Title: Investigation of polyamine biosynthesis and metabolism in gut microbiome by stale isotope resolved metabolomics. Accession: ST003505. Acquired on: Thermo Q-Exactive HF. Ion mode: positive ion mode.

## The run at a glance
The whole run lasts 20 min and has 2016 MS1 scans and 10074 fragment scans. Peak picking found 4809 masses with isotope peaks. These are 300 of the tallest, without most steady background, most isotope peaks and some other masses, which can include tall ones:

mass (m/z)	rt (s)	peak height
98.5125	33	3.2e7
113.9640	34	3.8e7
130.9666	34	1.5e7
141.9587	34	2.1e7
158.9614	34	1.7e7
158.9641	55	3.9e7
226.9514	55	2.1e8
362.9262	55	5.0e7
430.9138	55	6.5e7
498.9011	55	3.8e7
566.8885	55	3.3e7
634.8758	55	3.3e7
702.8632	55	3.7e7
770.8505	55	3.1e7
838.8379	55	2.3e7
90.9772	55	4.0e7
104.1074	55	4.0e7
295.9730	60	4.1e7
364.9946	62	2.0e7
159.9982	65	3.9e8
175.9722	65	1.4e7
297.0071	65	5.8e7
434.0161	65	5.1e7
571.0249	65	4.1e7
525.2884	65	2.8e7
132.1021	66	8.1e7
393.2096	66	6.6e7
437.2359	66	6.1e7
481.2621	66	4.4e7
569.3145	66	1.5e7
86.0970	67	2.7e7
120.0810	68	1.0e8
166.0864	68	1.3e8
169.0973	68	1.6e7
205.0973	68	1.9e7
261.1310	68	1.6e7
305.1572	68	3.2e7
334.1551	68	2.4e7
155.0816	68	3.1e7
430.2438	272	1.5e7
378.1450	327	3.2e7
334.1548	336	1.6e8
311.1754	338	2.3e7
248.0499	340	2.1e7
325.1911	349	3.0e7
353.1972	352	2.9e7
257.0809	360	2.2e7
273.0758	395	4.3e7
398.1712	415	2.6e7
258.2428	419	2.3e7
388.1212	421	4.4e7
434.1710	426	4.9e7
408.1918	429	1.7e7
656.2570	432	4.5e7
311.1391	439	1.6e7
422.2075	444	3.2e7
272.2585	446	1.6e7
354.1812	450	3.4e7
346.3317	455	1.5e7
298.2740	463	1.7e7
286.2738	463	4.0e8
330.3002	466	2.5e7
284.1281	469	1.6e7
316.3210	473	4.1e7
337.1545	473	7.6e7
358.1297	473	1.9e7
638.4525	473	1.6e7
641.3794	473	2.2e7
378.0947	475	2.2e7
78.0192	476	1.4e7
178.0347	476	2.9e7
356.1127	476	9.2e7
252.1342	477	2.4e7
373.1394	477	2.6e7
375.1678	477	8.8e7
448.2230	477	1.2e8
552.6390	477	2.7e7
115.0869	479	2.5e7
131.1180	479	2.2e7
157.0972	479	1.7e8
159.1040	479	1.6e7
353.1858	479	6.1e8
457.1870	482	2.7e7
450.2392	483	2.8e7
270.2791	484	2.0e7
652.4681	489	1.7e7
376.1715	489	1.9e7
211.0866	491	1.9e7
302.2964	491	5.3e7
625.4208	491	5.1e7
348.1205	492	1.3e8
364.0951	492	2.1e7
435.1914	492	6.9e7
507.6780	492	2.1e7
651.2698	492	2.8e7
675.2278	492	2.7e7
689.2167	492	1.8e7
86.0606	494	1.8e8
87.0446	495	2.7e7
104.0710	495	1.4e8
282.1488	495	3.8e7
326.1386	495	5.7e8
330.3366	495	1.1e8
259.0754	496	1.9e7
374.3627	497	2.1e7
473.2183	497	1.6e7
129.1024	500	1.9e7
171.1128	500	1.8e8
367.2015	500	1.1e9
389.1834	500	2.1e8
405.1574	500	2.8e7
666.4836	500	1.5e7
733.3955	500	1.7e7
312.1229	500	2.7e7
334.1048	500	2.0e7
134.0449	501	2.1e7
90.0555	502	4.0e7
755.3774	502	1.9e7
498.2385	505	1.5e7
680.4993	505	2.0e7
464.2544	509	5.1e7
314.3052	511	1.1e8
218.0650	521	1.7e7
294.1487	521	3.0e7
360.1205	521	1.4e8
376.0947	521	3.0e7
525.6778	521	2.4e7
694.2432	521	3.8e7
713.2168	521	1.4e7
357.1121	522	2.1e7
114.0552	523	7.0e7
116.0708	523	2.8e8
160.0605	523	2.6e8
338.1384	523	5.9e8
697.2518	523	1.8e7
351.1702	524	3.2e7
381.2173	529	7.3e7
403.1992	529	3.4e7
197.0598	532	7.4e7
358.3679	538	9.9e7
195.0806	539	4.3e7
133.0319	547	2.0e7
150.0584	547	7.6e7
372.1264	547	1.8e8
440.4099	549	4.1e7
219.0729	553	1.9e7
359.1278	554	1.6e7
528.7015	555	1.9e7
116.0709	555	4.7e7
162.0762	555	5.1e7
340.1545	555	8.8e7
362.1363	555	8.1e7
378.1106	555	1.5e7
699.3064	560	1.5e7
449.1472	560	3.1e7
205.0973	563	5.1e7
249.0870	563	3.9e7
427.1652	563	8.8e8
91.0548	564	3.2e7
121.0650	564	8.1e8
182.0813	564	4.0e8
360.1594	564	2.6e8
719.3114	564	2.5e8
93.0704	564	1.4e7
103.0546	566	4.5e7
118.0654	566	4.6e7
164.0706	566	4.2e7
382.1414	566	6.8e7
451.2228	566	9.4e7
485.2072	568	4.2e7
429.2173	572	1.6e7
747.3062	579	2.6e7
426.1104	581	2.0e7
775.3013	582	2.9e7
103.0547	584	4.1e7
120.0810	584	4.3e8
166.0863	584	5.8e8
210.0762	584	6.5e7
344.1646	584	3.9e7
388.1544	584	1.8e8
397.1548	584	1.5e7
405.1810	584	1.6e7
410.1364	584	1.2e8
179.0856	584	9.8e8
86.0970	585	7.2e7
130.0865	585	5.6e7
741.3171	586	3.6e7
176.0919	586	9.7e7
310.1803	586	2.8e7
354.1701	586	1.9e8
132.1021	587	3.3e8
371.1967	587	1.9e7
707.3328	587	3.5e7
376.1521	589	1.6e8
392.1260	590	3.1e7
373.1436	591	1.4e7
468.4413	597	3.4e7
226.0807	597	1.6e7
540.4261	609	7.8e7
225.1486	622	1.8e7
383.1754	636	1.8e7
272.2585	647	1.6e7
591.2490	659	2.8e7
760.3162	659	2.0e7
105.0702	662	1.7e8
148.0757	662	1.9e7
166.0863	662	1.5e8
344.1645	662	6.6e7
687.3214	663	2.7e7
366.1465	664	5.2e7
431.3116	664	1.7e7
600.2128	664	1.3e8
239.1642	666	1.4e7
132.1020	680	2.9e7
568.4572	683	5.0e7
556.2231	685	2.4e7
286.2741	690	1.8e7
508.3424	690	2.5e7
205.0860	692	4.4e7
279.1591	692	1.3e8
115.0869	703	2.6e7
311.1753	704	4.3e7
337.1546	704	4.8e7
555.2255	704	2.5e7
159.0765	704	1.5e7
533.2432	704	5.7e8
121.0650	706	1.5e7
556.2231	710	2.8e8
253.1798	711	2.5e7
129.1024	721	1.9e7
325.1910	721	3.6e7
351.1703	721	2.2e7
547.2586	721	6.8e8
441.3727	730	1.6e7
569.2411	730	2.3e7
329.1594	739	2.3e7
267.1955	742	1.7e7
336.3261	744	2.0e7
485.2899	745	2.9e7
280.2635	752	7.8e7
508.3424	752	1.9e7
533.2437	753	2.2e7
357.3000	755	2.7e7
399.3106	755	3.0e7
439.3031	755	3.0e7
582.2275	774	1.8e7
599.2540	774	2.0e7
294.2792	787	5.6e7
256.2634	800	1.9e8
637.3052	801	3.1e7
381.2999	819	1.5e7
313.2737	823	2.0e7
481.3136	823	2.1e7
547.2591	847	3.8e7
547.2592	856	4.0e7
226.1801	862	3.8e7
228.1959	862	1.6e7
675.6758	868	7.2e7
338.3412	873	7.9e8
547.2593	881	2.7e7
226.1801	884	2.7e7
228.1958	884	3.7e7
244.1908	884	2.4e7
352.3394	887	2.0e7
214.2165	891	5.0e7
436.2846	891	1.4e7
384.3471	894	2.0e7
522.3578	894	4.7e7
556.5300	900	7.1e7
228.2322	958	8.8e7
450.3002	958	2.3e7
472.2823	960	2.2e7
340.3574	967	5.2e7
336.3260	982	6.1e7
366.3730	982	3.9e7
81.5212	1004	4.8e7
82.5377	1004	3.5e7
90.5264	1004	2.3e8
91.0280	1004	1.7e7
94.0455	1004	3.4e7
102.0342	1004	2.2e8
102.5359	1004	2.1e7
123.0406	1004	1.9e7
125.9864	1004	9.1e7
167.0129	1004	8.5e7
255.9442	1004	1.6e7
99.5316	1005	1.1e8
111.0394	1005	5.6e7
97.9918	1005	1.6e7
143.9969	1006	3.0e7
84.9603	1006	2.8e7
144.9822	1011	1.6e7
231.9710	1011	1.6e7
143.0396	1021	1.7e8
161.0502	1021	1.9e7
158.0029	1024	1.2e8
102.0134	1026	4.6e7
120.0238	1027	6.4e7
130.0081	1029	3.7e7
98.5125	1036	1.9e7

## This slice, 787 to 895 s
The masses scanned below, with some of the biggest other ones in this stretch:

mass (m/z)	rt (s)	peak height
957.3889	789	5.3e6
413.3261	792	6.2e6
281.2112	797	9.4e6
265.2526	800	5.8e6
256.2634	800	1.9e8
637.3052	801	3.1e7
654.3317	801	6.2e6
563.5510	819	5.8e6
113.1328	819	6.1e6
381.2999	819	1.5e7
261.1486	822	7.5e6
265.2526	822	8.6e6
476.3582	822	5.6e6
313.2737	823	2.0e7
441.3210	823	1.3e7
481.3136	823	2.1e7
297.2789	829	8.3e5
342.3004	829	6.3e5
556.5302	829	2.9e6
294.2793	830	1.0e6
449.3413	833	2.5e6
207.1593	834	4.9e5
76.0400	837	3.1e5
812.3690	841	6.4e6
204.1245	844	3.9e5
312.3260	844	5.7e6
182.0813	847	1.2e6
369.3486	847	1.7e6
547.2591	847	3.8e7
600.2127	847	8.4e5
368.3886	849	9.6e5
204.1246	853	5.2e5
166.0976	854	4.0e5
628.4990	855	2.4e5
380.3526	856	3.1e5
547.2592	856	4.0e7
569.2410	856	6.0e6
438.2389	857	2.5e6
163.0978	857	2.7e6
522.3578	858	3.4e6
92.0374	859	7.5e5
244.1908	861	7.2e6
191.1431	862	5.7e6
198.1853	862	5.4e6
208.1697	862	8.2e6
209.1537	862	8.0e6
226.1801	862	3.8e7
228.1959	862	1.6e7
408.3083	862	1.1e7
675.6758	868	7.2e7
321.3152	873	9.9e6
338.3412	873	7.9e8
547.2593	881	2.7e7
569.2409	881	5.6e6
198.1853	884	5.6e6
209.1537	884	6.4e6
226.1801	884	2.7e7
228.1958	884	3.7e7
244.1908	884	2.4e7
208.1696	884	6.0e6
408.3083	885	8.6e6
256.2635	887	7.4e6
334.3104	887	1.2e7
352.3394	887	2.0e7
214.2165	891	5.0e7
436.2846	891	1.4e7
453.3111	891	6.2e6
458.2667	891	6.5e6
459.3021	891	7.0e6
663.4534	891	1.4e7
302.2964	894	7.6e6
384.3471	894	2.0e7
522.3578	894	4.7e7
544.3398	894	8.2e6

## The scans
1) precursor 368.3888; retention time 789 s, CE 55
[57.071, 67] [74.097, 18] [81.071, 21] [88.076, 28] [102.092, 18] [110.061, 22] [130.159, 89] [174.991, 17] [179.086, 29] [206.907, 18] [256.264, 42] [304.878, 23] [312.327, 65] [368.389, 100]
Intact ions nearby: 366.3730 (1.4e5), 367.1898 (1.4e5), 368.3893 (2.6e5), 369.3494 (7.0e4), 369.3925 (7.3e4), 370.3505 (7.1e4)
C24H50NO+; most likely C24H49NO as [M+H]+. No structure assigned.

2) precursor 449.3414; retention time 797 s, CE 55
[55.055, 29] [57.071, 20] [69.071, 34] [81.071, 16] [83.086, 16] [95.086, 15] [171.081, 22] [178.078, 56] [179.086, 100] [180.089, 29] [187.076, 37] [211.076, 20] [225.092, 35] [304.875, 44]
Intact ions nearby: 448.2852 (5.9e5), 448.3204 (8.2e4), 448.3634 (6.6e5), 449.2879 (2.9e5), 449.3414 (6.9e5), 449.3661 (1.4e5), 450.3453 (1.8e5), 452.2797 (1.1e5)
C31H45O2+; most likely C31H44O2 as [M+H]+. No structure assigned. Likely class: Prenol lipids.
Peak formulas, by exact mass:
  m/z 225.092 C15H13O2+
  m/z 211.076 C14H11O2+
  m/z 187.076 C12H11O2+
  m/z 179.086 C14H11+
  m/z 178.078 C14H10+•
  m/z 171.081 C12H11O+
  m/z 95.086 C7H11+
  m/z 83.086 C6H11+
  m/z 81.071 C6H9+
  m/z 69.071 C5H9+
  m/z 57.071 C4H9+
  m/z 55.055 C4H7+
Ranked candidates:
  CC(=CCC1=C(C)C(=O)c2ccccc2C1=O)CCC=C(C)CCCC(C)CCCC(C)C as [M+H]+ 19%
  Phytonadione epoxide, (E,2S,3R)-, CC(=CCC12OC1(C)C(=O)c1ccccc1C2=O)CCCC(C)CCCC(C)CCCC(C)C as [M+H-H2O]+ 6%
  C#CC(C)(CCCC(C)CCCC(C)CCCC(C)C)C1=C(C)C(=O)c2ccccc2C1=O as [M+H]+ 4%
  other 71%

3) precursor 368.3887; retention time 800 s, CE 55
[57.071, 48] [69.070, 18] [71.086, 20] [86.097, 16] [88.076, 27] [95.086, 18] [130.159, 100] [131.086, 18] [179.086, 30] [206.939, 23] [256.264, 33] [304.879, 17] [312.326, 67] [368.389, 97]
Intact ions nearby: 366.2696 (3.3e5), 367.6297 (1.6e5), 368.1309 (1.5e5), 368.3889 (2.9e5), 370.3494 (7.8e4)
Ion formula probably C24H50NO+. The spectrum may be mixed.
Peak formulas, by exact mass:
  m/z 368.389 C24H50NO+ (precursor)
  m/z 256.264 C16H34NO+ (C8H16 lost)
  m/z 130.159 C8H20N+
  m/z 95.086 C7H11+
  m/z 88.076 C4H10NO+
  m/z 86.097 C5H12N+
  m/z 71.086 C5H11+
  m/z 69.070 C5H9+
  m/z 57.071 C4H9+
Ranked candidates for C24H49NO [M+H]+:
  N-octylhexadecanamide, CCCCCCCCCCCCCCCC(=O)NCCCCCCCC 5%
  14-methyl-N-octylpentadecanamide, CCCCCCCCNC(=O)CCCCCCCCCCCCC(C)C 4%
  N-butylicosanamide, CCCCCCCCCCCCCCCCCCCC(=O)NCCCC 4%
  other 87%

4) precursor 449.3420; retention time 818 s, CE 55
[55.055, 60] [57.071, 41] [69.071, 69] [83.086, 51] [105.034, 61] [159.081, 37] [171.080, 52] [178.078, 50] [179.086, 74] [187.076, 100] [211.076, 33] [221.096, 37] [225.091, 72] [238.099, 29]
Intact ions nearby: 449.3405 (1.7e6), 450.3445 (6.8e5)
C31H45O2+; most likely C31H44O2 as [M+H]+. No structure assigned. Likely class: Prenol lipids.
Peak formulas, by exact mass:
  m/z 238.099 C16H14O2+•
  m/z 225.091 C15H13O2+
  m/z 221.096 C16H13O+
  m/z 211.076 C14H11O2+
  m/z 187.076 C12H11O2+
  m/z 179.086 C14H11+
  m/z 178.078 C14H10+•
  m/z 171.080 C12H11O+
  m/z 159.081 C11H11O+
  m/z 105.034 C7H5O+
  m/z 83.086 C6H11+
  m/z 69.071 C5H9+
  m/z 57.071 C4H9+
  m/z 55.055 C4H7+
Ranked candidates:
  CC(=CCC1=C(C)C(=O)c2ccccc2C1=O)CCC=C(C)CCCC(C)CCCC(C)C as [M+H]+ 19%
  Phytonadione epoxide, (E,2S,3R)-, CC(=CCC12OC1(C)C(=O)c1ccccc1C2=O)CCCC(C)CCCC(C)CCCC(C)C as [M+H-H2O]+ 6%
  C#CC(C)(CCCC(C)CCCC(C)CCCC(C)C)C1=C(C)C(=O)c2ccccc2C1=O as [M+H]+ 4%
  other 71%

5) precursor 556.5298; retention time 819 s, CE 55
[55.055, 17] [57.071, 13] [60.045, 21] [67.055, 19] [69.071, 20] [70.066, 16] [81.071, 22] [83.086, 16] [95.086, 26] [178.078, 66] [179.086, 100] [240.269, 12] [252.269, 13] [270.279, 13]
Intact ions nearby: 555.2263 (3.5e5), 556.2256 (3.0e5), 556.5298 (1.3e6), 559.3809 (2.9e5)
Ion formula C34H70NO4+; adduct and structure open.

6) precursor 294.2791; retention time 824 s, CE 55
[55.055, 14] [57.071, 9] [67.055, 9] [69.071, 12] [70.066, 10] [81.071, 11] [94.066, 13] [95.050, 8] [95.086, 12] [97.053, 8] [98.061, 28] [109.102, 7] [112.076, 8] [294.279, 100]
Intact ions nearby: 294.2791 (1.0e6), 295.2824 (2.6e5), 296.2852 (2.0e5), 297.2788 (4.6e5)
C19H36NO+; most likely C19H35NO as [M+H]+. No structure assigned.
Peak formulas, by exact mass:
  m/z 294.279 C19H36NO+ (precursor)
  m/z 112.076 C6H10NO+ (C13H26 lost)
  m/z 109.102 C8H13+ (C11H23NO lost)
  m/z 98.061 C5H8NO+ (C14H28 lost)
  m/z 95.086 C7H11+ (C12H25NO lost)
  m/z 95.050 C6H7O+ (C13H29N lost)
  m/z 94.066 C6H8N+
  m/z 81.071 C6H9+
  m/z 70.066 C4H8N+
  m/z 69.071 C5H9+
  m/z 67.055 C5H7+
  m/z 57.071 C4H9+
  m/z 55.055 C4H7+

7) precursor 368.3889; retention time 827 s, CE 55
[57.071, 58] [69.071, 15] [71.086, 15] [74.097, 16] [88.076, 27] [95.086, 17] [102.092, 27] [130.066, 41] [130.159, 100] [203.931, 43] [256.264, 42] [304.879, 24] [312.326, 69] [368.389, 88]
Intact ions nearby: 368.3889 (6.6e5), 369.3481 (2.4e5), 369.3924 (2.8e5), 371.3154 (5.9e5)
C24H50NO+; most likely C24H49NO as [M+H]+. No structure assigned. Likely class: Fatty Acyls.
Peak formulas, by exact mass:
  m/z 368.389 C24H50NO+ (precursor)
  m/z 256.264 C16H34NO+ (C8H16 lost)
  m/z 130.159 C8H20N+
  m/z 102.092 C5H12NO+
  m/z 95.086 C7H11+
  m/z 88.076 C4H10NO+
  m/z 74.097 C4H12N+
  m/z 71.086 C5H11+
  m/z 69.071 C5H9+
  m/z 57.071 C4H9+
Ranked candidates for C24H49NO [M+H]+:
  N,N-dibutylhexadecanamide, CCCCCCCCCCCCCCCC(=O)N(CCCC)CCCC 21%
  N-octylhexadecanamide, CCCCCCCCCCCCCCCC(=O)NCCCCCCCC 6%
  N-butylicosanamide, CCCCCCCCCCCCCCCCCCCC(=O)NCCCC 4%
  CCCCCCCCCCCCCCCC(=O)N(CC(C)C)CC(C)C (in silico) 3%
  other 66%

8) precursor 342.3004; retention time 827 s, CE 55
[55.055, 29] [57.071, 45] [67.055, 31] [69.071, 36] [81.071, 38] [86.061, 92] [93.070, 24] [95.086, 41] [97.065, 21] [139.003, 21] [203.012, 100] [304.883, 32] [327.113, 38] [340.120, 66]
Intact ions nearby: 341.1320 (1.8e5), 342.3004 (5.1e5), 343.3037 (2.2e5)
Ion formula C20H40NO3+; adduct and structure open.
Peak formulas, by exact mass:
  m/z 97.065 C6H9O+
  m/z 95.086 C7H11+
  m/z 93.070 C7H9+
  m/z 81.071 C6H9+
  m/z 69.071 C5H9+
  m/z 67.055 C5H7+
  m/z 57.071 C4H9+
  m/z 55.055 C4H7+

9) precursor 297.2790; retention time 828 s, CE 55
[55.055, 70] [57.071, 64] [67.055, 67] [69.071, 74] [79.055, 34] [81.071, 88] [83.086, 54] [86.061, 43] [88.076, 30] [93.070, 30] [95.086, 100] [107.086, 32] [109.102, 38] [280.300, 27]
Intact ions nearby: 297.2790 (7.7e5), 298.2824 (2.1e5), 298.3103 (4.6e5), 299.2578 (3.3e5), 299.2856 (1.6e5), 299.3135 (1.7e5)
Small ions: 109.102 C8H13+, 95.086 C7H11+, 93.070 C7H9+, 88.076 C4H10NO+, 86.061 C4H8NO+, 83.086 C6H11+, 81.071 C6H9+, 79.055 C6H7+, 69.071 C5H9+, 67.055 C5H7+. Formula: undetermined. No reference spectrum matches.

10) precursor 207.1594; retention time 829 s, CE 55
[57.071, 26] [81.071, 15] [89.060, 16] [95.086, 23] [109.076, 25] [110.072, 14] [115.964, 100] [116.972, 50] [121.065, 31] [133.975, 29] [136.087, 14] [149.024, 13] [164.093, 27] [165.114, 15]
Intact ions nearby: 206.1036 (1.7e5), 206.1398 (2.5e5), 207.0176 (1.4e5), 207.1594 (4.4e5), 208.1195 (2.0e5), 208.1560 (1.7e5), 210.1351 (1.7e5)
Ion formula probably C10H23O4+. This spectrum alone may not be enough to confirm it. Much of the strong signal is not assigned to this ion.

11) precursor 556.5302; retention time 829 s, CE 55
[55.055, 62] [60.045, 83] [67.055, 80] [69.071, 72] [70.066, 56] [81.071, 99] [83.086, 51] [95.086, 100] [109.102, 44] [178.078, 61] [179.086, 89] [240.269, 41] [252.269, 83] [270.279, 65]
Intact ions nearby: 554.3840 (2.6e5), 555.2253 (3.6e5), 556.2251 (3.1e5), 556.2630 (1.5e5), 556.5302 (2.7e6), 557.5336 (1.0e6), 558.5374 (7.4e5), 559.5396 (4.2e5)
C34H70NO4+; most likely C34H69NO4 as [M+H]+. No structure assigned.
Peak formulas, by exact mass:
  m/z 252.269 C17H34N+
  m/z 240.269 C16H34N+
  m/z 109.102 C8H13+
  m/z 95.086 C7H11+
  m/z 83.086 C6H11+
  m/z 81.071 C6H9+
  m/z 70.066 C4H8N+
  m/z 69.071 C5H9+
  m/z 67.055 C5H7+
  m/z 60.045 C2H6NO+
  m/z 55.055 C4H7+

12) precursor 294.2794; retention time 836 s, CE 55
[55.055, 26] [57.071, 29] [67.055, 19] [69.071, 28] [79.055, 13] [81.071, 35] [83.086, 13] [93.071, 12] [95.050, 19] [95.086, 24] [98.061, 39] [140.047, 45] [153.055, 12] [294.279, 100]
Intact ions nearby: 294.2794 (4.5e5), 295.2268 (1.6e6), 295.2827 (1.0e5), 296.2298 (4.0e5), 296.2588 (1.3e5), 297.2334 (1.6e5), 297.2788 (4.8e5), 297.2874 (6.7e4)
Ion formula probably C19H36NO+.
Peak formulas, by exact mass:
  m/z 294.279 C19H36NO+ (precursor)
  m/z 98.061 C5H8NO+ (C14H28 lost)
  m/z 95.086 C7H11+ (C12H25NO lost)
  m/z 95.050 C6H7O+ (C13H29N lost)
  m/z 93.071 C7H9+
  m/z 83.086 C6H11+
  m/z 81.071 C6H9+
  m/z 79.055 C6H7+
  m/z 69.071 C5H9+
  m/z 67.055 C5H7+
  m/z 57.071 C4H9+
  m/z 55.055 C4H7+

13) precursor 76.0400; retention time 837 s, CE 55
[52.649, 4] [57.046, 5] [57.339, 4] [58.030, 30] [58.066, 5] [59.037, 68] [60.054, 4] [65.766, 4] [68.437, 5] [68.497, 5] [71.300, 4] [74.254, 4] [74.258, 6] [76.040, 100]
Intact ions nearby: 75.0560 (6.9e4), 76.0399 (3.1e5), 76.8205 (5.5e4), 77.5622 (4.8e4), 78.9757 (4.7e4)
Ion formula probably C2H6NO2+.
Peak formulas, by exact mass:
  m/z 76.040 C2H6NO2+ (precursor)
  m/z 58.030 C2H4NO+ (H2O lost)
Ranked candidates for C2H5NO2 [M+H]+:
  N,N-dihydroxyethenamine, C=CN(O)O 11%
  Glycine, NCC(=O)O 8%
  Nitroethane, CC[N+](=O)[O-] 6%
  2-hydroxyacetamide, NC(=O)CO 5%
  Acetohydroxamic acid, CC(=O)NO 4%
  other 66%

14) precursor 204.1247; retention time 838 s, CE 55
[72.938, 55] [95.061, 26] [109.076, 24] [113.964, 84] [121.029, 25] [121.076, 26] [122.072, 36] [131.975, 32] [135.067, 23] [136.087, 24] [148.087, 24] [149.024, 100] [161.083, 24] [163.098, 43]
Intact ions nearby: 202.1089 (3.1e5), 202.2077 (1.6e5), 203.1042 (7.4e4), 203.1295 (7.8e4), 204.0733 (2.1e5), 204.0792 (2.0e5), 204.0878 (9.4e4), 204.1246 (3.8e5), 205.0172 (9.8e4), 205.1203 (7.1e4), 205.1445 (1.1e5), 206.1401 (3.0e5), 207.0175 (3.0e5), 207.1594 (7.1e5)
Ion formula C10H14N5+; adduct and structure open. Another ion of the same compound would help confirm this. The spectrum may be mixed.

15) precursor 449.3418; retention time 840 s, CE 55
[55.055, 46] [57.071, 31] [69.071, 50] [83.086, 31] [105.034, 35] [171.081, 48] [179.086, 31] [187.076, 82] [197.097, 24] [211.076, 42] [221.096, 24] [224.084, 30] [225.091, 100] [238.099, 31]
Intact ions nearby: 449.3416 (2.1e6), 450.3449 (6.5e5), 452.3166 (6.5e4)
C31H45O2+; most likely C31H44O2 as [M+H]+. No structure assigned. Likely class: Prenol lipids.
Peak formulas, by exact mass:
  m/z 238.099 C16H14O2+•
  m/z 225.091 C15H13O2+
  m/z 224.084 C15H12O2+•
  m/z 221.096 C16H13O+
  m/z 211.076 C14H11O2+
  m/z 197.097 C14H13O+
  m/z 187.076 C12H11O2+
  m/z 179.086 C14H11+
  m/z 171.081 C12H11O+
  m/z 105.034 C7H5O+
  m/z 83.086 C6H11+
  m/z 69.071 C5H9+
  m/z 57.071 C4H9+
  m/z 55.055 C4H7+
Ranked candidates for C31H44O2 [M+H]+:
  CC(=CCC1=C(C)C(=O)c2ccccc2C1=O)CCC=C(C)CCCC(C)CCCC(C)C 34%
  C#CC(C)(CCCC(C)CCCC(C)CCCC(C)C)C1=C(C)C(=O)c2ccccc2C1=O 4%
  other 62%

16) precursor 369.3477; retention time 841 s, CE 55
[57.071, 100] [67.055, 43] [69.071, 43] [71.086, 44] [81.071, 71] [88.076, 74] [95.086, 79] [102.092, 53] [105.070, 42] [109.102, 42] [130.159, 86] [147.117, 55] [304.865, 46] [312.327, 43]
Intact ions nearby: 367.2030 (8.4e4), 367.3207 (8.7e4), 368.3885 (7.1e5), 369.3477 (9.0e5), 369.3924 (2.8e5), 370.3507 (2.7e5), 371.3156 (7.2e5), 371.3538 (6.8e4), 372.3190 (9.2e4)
Ion formula probably C22H45N2O2+. This spectrum alone may not be enough to confirm it.
Peak formulas, by exact mass:
  m/z 147.117 C11H15+
  m/z 130.159 C8H20N+
  m/z 109.102 C8H13+
  m/z 105.070 C8H9+
  m/z 102.092 C5H12NO+
  m/z 95.086 C7H11+
  m/z 88.076 C4H10NO+
  m/z 81.071 C6H9+
  m/z 71.086 C5H11+
  m/z 69.071 C5H9+
  m/z 67.055 C5H7+
  m/z 57.071 C4H9+

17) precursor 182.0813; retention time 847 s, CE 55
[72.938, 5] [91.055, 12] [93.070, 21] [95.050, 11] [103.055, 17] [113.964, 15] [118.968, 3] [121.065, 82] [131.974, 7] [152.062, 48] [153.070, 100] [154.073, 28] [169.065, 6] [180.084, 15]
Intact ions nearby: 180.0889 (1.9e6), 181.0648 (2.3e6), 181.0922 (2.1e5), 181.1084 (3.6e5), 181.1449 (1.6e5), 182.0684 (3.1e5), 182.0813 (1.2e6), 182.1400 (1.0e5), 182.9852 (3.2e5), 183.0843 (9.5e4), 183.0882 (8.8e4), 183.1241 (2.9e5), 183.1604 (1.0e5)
Ion formula C9H12NO3+; adduct and structure open.

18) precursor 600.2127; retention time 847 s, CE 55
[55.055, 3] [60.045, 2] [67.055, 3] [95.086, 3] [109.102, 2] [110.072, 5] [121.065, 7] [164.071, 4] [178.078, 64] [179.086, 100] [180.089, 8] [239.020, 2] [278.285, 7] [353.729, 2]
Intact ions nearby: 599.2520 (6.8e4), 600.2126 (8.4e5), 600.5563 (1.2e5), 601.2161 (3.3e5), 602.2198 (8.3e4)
Ion formula probably C36H30N3O6+. Likely class: Fluorenes.
Peak formulas, by exact mass:
  m/z 179.086 C14H11+
  m/z 178.078 C14H10+•
  m/z 121.065 C8H9O+
  m/z 110.072 C5H8N3+

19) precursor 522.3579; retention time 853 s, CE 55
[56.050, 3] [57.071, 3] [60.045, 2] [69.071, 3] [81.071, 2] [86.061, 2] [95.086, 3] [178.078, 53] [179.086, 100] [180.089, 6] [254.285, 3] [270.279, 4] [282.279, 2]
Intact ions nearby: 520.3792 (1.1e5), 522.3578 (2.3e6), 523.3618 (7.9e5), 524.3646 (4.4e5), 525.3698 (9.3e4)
Ion formula probably C33H48NO4+.
Peak formulas, by exact mass:
  m/z 179.086 C14H11+
  m/z 178.078 C14H10+•

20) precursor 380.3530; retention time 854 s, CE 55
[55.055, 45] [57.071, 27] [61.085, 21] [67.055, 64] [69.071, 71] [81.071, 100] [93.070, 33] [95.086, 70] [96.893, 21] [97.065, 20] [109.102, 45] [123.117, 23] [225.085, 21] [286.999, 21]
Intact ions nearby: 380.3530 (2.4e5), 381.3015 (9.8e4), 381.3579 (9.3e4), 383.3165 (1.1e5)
Ion formula probably C24H46NO2+.
Peak formulas, by exact mass:
  m/z 123.117 C9H15+
  m/z 109.102 C8H13+
  m/z 97.065 C6H9O+
  m/z 95.086 C7H11+
  m/z 93.070 C7H9+
  m/z 81.071 C6H9+
  m/z 69.071 C5H9+
  m/z 67.055 C5H7+
  m/z 57.071 C4H9+
  m/z 55.055 C4H7+

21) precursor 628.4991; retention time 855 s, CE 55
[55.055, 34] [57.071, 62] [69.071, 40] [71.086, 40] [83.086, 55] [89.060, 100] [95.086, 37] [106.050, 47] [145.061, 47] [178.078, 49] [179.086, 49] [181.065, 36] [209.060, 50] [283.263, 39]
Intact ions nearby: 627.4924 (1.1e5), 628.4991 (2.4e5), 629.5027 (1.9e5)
Small ions: 106.050 C3H8NO3+, 95.086 C7H11+, 89.060 C4H9O2+, 83.086 C6H11+, 71.086 C5H11+, 69.071 C5H9+. Often a marker: 89.060 (polyethylene glycol unit); isomers are possible. Formula: undetermined. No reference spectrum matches.

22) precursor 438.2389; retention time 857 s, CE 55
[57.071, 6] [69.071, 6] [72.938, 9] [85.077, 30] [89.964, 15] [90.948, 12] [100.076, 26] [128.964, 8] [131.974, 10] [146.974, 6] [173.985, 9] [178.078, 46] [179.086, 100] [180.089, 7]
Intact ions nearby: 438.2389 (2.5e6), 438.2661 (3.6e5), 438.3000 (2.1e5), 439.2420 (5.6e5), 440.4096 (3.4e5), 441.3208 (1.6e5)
Ion formula probably C25H32N3O4+.
Peak formulas, by exact mass:
  m/z 179.086 C14H11+
  m/z 178.078 C14H10+•
  m/z 100.076 C5H10NO+
  m/z 85.077 C4H9N2+
  m/z 69.071 C5H9+
  m/z 57.071 C4H9+

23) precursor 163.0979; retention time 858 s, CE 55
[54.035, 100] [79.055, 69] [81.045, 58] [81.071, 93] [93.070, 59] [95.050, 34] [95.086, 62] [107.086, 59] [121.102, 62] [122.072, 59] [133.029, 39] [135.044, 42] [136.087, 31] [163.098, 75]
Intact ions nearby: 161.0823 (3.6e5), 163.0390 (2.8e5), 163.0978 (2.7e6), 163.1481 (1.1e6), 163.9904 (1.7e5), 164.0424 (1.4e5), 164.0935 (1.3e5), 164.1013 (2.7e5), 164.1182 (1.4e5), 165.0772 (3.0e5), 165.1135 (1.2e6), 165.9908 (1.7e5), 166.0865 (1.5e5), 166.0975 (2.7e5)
Ion formula C8H11N4+; adduct and structure open. This scan alone may not settle the call.
Peak formulas, by exact mass:
  m/z 163.098 C8H11N4+ (precursor)
  m/z 136.087 C7H10N3+ (HCN lost)
  m/z 122.072 C6H8N3+ (C2H3N lost)
  m/z 81.071 C6H9+ (C2H2N4 lost)
  m/z 81.045 C4H5N2+ (C4H6N2 lost)
  m/z 79.055 C6H7+ (C2H4N4 lost)
  m/z 54.035 C3H4N+ (C5H7N3 lost)

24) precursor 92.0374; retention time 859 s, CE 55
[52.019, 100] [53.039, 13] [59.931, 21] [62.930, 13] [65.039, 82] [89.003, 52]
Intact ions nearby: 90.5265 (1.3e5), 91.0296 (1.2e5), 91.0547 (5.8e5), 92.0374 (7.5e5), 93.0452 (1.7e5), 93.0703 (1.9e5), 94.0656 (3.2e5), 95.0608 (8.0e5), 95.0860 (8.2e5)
Formula: undetermined. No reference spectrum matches.

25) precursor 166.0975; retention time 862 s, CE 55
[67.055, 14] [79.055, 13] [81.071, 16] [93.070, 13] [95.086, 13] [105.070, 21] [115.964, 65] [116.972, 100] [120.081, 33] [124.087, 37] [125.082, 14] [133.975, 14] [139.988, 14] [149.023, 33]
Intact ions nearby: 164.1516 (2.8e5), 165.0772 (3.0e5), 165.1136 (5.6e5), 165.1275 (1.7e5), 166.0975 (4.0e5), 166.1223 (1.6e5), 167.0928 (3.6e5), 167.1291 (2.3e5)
Ion formula probably C8H12N3O+. This spectrum alone may not be enough to confirm it.

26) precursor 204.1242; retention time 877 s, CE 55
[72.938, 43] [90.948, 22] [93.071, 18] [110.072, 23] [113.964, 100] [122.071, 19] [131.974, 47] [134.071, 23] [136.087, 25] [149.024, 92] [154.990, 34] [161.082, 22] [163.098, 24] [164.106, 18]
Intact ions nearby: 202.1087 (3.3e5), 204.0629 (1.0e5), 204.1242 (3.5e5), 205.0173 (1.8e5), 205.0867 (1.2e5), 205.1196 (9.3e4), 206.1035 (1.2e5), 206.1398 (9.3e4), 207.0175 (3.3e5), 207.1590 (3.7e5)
Ion formula C10H14N5+; adduct and structure open. Another ion of the same compound would help confirm this. Much of the strong signal is not assigned to this ion.

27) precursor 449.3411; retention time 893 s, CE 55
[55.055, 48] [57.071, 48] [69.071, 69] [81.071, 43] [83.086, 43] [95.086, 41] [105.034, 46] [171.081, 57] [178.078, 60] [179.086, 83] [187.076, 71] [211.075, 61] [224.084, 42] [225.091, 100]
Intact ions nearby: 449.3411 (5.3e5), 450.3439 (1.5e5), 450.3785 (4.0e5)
C31H45O2+; most likely C31H44O2 as [M+H]+. No structure assigned. Likely class: Prenol lipids.
Peak formulas, by exact mass:
  m/z 225.091 C15H13O2+
  m/z 224.084 C15H12O2+•
  m/z 211.075 C14H11O2+
  m/z 187.076 C12H11O2+
  m/z 179.086 C14H11+
  m/z 178.078 C14H10+•
  m/z 171.081 C12H11O+
  m/z 105.034 C7H5O+
  m/z 95.086 C7H11+
  m/z 83.086 C6H11+
  m/z 81.071 C6H9+
  m/z 69.071 C5H9+
  m/z 57.071 C4H9+
  m/z 55.055 C4H7+
Ranked candidates:
  CC(=CCC1=C(C)C(=O)c2ccccc2C1=O)CCC=C(C)CCCC(C)CCCC(C)C as [M+H]+ 14%
  Phytonadione epoxide, (E,2S,3R)-, CC(=CCC12OC1(C)C(=O)c1ccccc1C2=O)CCCC(C)CCCC(C)CCCC(C)C as [M+H-H2O]+ 6%
  C#CC(C)(CCCC(C)CCCC(C)CCCC(C)C)C1=C(C)C(=O)c2ccccc2C1=O as [M+H]+ 4%
  other 76%

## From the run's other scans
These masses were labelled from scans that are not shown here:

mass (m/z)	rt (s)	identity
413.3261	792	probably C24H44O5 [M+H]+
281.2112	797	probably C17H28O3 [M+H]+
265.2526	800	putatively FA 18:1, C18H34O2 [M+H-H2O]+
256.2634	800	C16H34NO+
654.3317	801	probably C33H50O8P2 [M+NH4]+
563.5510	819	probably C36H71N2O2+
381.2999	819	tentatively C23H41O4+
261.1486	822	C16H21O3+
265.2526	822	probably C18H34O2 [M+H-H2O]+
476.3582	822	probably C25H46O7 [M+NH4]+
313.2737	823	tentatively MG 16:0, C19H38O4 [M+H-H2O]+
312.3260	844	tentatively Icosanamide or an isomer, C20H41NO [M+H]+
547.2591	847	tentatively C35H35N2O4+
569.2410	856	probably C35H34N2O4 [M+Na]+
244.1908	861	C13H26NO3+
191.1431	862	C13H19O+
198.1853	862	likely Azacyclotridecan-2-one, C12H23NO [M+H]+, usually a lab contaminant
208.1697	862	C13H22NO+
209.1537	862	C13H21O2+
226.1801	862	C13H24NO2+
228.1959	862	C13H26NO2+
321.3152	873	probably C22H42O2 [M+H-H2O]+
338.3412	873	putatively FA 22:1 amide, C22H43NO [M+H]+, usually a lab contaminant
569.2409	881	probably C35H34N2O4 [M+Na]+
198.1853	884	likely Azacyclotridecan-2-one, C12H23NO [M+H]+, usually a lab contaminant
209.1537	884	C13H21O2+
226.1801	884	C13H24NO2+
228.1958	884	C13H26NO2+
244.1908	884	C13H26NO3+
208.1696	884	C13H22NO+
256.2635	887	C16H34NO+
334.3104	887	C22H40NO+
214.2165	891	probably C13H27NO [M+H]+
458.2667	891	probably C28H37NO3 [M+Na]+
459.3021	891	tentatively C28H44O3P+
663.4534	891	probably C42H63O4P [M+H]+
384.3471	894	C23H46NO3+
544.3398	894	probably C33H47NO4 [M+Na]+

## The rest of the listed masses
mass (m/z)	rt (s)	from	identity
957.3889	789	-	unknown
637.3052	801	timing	probably [M+H]+ of the molecule that gives 654.3317 (C33H50O8P2)
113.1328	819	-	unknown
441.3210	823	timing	probably [M+H-H2O]+ of the molecule that gives 476.3582 (C25H46O7)
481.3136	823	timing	probably [M+Na]+ of the molecule that gives 476.3582 (C25H46O7)
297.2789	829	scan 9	unknown
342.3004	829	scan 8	C20H40NO3+
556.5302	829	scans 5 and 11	probably C34H69NO4 [M+H]+
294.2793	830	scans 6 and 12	probably C19H35NO [M+H]+
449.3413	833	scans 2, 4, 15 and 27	probably C31H44O2 [M+H]+
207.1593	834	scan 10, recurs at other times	tentatively C10H23O4+ (the spectrum may be mixed) (perhaps background, or a peak's tail)
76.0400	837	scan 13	tentatively C2H6NO2+
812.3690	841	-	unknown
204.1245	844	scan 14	probably C10H14N5+ (the spectrum may be mixed)
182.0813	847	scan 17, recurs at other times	probably C9H12NO3+ (perhaps background, or a peak's tail)
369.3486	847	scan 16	tentatively C22H45N2O2+
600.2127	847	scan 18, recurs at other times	tentatively C36H30N3O6+ (perhaps background, or a peak's tail)
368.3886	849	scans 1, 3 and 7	probably C24H49NO [M+H]+
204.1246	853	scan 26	probably C10H14N5+ (the spectrum may be mixed)
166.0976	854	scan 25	tentatively C8H12N3O+
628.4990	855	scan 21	unknown
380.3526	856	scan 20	tentatively C24H46NO2+
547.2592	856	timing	probably [M+H]+ of the molecule that gives 569.2410 (C35H34N2O4)
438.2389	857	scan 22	tentatively C25H32N3O4+
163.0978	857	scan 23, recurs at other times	probably C8H11N4+ (perhaps background, or a peak's tail)
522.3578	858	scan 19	tentatively C33H48NO4+
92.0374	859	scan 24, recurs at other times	unknown (perhaps background, or a peak's tail)
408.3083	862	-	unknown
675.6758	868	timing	probably [2M+H]+ of the molecule that gives 338.3412 (putatively FA 22:1 amide), usually a lab contaminant
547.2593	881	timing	probably [M+H]+ of the molecule that gives 569.2409 (C35H34N2O4)
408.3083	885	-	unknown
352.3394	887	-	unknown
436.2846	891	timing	probably [M+H]+ of the molecule that gives 458.2667 (C28H37NO3)
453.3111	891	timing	probably [M+NH4]+ of the molecule that gives 458.2667 (C28H37NO3)
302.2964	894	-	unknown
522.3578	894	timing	probably [M+H]+ of the molecule that gives 544.3398 (C33H47NO4)

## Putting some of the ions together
- At 801 s, 2 masses probably come from one molecule, C33H50O8P2: 654.3317 [M+NH4]+ and 637.3052 [M+H]+.
- At 822 s, 3 masses probably come from one molecule, C25H46O7: 476.3582 [M+NH4]+, 481.3136 [M+Na]+ and 441.3210 [M+H-H2O]+.
- At 856 s, 2 masses probably come from one molecule, C35H34N2O4: 569.2410 [M+Na]+ and 547.2592 [M+H]+.
- At 873 s, 2 masses probably come from one molecule, putatively FA 22:1 amide (C22H43NO), usually a lab contaminant: 338.3412 [M+H]+ and 675.6758 [2M+H]+.
- At 881 s, 2 masses probably come from one molecule, C35H34N2O4: 569.2409 [M+Na]+ and 547.2593 [M+H]+.
- At 891 s, 3 masses probably come from one molecule, C28H37NO3: 458.2667 [M+Na]+, 436.2846 [M+H]+ and 453.3111 [M+NH4]+.
- At 894 s, 2 masses probably come from one molecule, C33H47NO4: 544.3398 [M+Na]+ and 522.3578 [M+H]+.